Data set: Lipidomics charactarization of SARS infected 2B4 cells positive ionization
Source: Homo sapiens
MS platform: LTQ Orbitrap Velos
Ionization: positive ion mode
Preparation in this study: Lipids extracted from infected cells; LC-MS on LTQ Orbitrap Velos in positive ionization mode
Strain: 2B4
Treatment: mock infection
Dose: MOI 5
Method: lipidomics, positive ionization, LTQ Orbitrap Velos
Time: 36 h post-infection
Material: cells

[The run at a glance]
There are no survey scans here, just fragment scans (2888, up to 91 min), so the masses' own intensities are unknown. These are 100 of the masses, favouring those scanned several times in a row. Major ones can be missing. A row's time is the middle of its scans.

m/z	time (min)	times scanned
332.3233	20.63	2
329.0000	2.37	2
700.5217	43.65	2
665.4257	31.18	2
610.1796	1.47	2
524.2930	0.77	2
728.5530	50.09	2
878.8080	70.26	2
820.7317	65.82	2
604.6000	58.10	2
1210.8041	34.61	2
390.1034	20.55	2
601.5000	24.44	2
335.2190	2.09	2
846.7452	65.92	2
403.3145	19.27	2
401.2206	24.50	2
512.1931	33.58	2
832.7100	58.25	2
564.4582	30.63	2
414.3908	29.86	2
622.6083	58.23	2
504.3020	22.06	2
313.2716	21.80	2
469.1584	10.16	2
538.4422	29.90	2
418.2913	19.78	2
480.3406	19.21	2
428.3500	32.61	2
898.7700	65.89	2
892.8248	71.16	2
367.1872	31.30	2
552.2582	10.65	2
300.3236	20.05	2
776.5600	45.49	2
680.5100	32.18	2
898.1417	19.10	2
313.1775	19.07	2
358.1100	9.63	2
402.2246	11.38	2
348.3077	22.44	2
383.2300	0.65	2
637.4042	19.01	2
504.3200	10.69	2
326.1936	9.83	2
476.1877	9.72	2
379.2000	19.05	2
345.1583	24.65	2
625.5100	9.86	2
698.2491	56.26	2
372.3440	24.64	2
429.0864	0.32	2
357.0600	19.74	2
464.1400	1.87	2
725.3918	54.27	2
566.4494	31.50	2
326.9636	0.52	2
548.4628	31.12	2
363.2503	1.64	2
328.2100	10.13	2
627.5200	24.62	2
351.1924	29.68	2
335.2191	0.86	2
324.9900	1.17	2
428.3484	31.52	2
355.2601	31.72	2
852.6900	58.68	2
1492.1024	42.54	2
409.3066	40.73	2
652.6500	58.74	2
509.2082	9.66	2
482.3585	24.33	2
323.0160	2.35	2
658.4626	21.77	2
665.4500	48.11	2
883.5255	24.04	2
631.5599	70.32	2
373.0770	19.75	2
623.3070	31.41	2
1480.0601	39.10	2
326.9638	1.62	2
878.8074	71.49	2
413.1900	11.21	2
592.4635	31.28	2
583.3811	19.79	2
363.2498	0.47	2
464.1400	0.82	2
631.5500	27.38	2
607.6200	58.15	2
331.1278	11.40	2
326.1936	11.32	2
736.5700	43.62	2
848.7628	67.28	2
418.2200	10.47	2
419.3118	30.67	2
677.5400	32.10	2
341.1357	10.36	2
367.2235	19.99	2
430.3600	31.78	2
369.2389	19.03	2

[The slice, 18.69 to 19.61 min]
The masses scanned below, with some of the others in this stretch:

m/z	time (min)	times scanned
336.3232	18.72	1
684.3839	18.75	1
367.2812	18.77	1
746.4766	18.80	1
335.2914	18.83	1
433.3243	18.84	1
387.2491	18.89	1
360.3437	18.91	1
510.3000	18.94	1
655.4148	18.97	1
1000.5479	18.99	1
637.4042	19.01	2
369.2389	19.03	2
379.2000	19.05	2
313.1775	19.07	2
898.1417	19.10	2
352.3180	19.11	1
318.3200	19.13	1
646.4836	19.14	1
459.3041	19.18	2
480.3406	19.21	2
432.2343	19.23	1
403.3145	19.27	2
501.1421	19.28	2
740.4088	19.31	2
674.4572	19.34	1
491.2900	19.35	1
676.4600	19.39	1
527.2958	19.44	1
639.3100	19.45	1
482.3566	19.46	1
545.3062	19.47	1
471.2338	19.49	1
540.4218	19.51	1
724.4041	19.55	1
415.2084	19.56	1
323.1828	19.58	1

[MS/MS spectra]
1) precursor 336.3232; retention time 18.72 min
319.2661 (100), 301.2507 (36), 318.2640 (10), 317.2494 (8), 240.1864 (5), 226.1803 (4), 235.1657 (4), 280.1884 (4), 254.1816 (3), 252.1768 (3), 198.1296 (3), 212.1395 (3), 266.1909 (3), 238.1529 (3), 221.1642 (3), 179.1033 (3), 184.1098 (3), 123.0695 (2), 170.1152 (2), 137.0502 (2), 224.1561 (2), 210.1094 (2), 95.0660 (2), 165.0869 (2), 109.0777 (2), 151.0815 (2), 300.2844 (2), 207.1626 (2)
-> Composition C22H42NO+; not identified further. A better scan would help confirm this. Much of the strong signal is not assigned to this ion.

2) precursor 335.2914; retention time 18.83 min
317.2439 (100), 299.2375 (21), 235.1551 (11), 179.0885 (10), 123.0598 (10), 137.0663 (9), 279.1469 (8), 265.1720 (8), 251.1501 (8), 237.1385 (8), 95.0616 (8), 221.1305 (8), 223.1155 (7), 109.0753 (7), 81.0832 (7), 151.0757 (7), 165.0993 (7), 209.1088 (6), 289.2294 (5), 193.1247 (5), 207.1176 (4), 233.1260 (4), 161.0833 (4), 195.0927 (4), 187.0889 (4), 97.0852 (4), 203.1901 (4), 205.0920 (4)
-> Composition C22H39O2+; not identified further. A better scan would help confirm this. Much of the strong signal is not assigned to this ion.

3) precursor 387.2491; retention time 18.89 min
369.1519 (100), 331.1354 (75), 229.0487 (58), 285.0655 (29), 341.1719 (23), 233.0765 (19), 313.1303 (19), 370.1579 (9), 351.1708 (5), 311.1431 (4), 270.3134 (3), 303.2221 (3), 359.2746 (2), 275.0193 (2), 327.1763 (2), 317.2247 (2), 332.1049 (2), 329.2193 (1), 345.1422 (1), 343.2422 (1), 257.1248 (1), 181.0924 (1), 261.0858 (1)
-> Tentative composition C24H35O4+. A better scan would help confirm this. Much of the strong signal is not assigned to this ion.

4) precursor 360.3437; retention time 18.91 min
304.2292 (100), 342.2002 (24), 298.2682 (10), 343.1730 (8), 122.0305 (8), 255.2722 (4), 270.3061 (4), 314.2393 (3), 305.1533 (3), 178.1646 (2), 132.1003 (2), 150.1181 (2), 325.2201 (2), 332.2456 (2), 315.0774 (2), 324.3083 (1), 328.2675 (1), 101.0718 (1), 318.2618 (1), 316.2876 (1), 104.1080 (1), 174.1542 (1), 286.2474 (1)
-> Tentative composition C21H46NO3+. A better scan would help confirm this. Much of the strong signal is not assigned to this ion.

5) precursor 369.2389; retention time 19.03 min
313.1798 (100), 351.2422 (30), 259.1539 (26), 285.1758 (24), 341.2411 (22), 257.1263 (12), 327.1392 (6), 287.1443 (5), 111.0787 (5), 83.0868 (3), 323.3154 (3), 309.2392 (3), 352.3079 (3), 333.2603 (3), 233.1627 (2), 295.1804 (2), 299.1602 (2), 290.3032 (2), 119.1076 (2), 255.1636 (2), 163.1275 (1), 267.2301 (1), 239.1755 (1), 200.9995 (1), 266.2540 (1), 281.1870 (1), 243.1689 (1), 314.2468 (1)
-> Composition C24H33O3+; not identified further. A better scan would help confirm this.

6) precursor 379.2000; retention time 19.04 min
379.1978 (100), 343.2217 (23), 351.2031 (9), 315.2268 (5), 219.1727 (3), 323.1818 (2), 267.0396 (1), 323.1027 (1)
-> Tentative composition C20H33ClNaO3+. Estimated probability 0.57.
Peak assignments: 219.1727 = C15H23O+ (loss of C5H10ClNaO2); 315.2268 = C19H32NaO2+ (loss of CHClO); 343.2217 = C20H32NaO3+ (loss of HCl); 351.2031 = C19H33ClNaO2+ (loss of CO); 379.1978 = precursor

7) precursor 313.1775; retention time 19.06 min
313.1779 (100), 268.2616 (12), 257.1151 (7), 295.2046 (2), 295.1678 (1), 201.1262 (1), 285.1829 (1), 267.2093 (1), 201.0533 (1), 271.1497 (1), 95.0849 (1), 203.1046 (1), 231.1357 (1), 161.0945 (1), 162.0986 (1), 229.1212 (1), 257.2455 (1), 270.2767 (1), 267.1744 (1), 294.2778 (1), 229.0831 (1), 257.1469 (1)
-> Tentative composition C20H25O3+.

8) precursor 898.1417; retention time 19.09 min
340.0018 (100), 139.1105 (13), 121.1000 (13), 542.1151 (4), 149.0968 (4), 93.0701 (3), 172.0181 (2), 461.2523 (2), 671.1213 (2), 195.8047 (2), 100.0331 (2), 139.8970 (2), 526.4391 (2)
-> Small ions: 139.1105 C9H15O+, 121.1000 C9H13+. Formula: undetermined. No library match.

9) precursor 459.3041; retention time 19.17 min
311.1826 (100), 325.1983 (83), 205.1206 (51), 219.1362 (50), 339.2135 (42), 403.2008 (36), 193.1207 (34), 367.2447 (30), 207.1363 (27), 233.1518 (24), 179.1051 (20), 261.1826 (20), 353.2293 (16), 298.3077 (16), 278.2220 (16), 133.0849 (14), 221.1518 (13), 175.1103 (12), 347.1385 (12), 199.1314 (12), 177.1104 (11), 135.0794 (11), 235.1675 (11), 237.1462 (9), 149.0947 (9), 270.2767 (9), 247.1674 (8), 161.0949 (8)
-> Small ions: 149.0947 C10H13O+, 135.0794 C9H11O+, 133.0849 C6H13O3+. Candidate ion formulas, none certain: C26H44NaO5+ 0.26. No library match.

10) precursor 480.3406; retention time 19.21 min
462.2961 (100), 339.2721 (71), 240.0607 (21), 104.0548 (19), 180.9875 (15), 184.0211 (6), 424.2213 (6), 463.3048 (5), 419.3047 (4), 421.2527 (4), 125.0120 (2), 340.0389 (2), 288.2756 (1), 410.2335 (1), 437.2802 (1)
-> Composition C24H51NO6P+; not identified further. A better scan would help confirm this.

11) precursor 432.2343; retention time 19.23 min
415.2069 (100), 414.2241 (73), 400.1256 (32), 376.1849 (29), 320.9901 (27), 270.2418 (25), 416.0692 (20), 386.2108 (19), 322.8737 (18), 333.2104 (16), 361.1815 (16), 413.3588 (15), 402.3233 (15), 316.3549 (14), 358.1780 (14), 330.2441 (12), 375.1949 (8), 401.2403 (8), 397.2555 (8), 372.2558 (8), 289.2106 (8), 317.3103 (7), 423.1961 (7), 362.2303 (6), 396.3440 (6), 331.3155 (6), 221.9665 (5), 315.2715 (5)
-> Tentative composition C24H34NO6+.

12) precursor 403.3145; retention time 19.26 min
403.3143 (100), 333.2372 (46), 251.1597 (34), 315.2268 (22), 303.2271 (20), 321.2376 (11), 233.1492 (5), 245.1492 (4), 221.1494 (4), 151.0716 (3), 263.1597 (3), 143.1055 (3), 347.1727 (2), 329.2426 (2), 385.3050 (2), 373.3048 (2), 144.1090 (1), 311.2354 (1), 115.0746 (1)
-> Small ions: 143.1055 C8H15O2+. Candidate ion formulas, none certain: C24H44NaO3+ 0.10. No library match.

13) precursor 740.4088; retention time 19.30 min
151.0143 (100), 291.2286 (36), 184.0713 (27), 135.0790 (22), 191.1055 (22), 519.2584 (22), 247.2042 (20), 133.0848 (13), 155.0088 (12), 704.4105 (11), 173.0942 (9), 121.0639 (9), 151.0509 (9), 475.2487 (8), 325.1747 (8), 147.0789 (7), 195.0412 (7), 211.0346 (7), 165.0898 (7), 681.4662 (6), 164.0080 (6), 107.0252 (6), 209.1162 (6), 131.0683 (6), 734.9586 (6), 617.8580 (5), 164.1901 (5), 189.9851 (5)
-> Small ions: 135.0790 C9H11O+, 133.0848 C6H13O3+, 121.0639 C8H9O+. Formula: undetermined. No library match.

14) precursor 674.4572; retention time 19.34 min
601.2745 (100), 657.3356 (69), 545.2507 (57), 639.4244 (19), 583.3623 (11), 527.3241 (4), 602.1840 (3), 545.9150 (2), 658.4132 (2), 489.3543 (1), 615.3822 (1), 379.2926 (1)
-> Tentative composition C39H64NO8+. A better scan would help confirm this. Much of the strong signal is not assigned to this ion.

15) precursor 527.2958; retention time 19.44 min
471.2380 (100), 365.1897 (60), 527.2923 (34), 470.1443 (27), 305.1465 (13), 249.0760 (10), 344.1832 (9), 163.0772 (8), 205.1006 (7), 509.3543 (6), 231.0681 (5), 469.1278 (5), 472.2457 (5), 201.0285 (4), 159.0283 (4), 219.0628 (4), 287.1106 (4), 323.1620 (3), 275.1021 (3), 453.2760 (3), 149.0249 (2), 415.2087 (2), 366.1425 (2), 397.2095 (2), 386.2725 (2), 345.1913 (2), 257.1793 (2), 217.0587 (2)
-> Tentative composition C31H43O7+. A better scan would help confirm this.

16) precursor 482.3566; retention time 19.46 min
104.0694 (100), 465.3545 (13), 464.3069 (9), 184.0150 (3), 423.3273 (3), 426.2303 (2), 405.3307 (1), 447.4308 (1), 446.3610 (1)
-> Tentative composition C24H53NO6P+. A better scan would help confirm this. Estimated probability 0.75.
Peak assignments: 104.0694 = C4H10NO2+

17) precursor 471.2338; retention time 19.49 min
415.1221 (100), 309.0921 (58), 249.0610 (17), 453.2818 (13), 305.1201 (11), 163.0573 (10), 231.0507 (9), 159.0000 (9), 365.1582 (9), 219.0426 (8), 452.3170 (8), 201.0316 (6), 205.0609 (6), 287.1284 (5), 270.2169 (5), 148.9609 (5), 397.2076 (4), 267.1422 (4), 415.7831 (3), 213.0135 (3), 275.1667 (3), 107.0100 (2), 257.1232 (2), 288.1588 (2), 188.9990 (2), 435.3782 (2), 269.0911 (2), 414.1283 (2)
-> Composition C27H35O7+; not identified further. A better scan would help confirm this. Much of the strong signal is not assigned to this ion.

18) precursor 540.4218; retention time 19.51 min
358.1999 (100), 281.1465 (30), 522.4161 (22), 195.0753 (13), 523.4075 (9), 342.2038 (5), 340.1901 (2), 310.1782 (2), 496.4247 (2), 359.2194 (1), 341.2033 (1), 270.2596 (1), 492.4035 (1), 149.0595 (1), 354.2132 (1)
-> Tentative composition C31H58NO6+. A better scan would help confirm this. Much of the strong signal is not assigned to this ion.

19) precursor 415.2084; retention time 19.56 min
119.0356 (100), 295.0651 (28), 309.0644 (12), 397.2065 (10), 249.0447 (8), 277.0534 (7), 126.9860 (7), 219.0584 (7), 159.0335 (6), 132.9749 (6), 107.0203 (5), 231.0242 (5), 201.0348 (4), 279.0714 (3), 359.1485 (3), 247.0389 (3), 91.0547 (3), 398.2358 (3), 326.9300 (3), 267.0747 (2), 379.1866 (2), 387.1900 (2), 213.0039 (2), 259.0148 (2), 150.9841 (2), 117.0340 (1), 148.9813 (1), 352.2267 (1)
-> Composition C24H31O6+; not identified further. A better scan would help confirm this. Much of the strong signal is not assigned to this ion.

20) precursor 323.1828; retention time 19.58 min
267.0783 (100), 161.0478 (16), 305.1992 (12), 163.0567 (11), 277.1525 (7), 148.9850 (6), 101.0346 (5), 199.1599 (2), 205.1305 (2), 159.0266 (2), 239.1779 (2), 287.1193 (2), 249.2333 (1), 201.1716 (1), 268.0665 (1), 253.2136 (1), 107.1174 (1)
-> Tentative composition C18H27O5+. A better scan would help confirm this. Much of the strong signal is not assigned to this ion.

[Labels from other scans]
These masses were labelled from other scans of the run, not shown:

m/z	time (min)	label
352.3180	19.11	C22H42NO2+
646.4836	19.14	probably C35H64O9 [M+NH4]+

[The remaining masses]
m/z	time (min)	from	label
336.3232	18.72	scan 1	probably C22H42NO+ (the spectrum may be mixed)
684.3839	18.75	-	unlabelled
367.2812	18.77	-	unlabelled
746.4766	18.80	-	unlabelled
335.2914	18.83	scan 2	probably C22H39O2+ (the spectrum may be mixed)
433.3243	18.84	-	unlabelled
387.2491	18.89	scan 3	tentatively C24H35O4+ (the spectrum may be mixed)
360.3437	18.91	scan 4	tentatively C21H46NO3+ (the spectrum may be mixed)
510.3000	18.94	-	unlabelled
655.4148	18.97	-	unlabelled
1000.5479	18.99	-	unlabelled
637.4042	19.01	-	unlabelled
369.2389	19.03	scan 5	probably C24H33O3+
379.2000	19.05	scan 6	tentatively C20H33ClNaO3+
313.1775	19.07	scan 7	tentatively C20H25O3+
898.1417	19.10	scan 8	unlabelled
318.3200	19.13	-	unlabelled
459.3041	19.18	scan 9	unlabelled
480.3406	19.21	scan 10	probably C24H51NO6P+
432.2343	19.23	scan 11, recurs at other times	tentatively C24H34NO6+ (perhaps background, or a peak's tail)
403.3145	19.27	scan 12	unlabelled
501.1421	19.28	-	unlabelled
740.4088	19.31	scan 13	unlabelled
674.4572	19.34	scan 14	tentatively C39H64NO8+ (the spectrum may be mixed)
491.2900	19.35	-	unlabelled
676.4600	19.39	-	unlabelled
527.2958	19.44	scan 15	tentatively C31H43O7+
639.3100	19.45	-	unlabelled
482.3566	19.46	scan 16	tentatively C24H53NO6P+
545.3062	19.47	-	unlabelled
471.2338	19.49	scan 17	probably C27H35O7+ (the spectrum may be mixed)
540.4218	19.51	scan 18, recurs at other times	tentatively C31H58NO6+ (the spectrum may be mixed) (perhaps background, or a peak's tail)
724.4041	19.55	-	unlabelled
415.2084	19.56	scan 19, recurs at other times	probably C24H31O6+ (the spectrum may be mixed) (perhaps background, or a peak's tail)
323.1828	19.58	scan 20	tentatively C18H27O5+ (the spectrum may be mixed)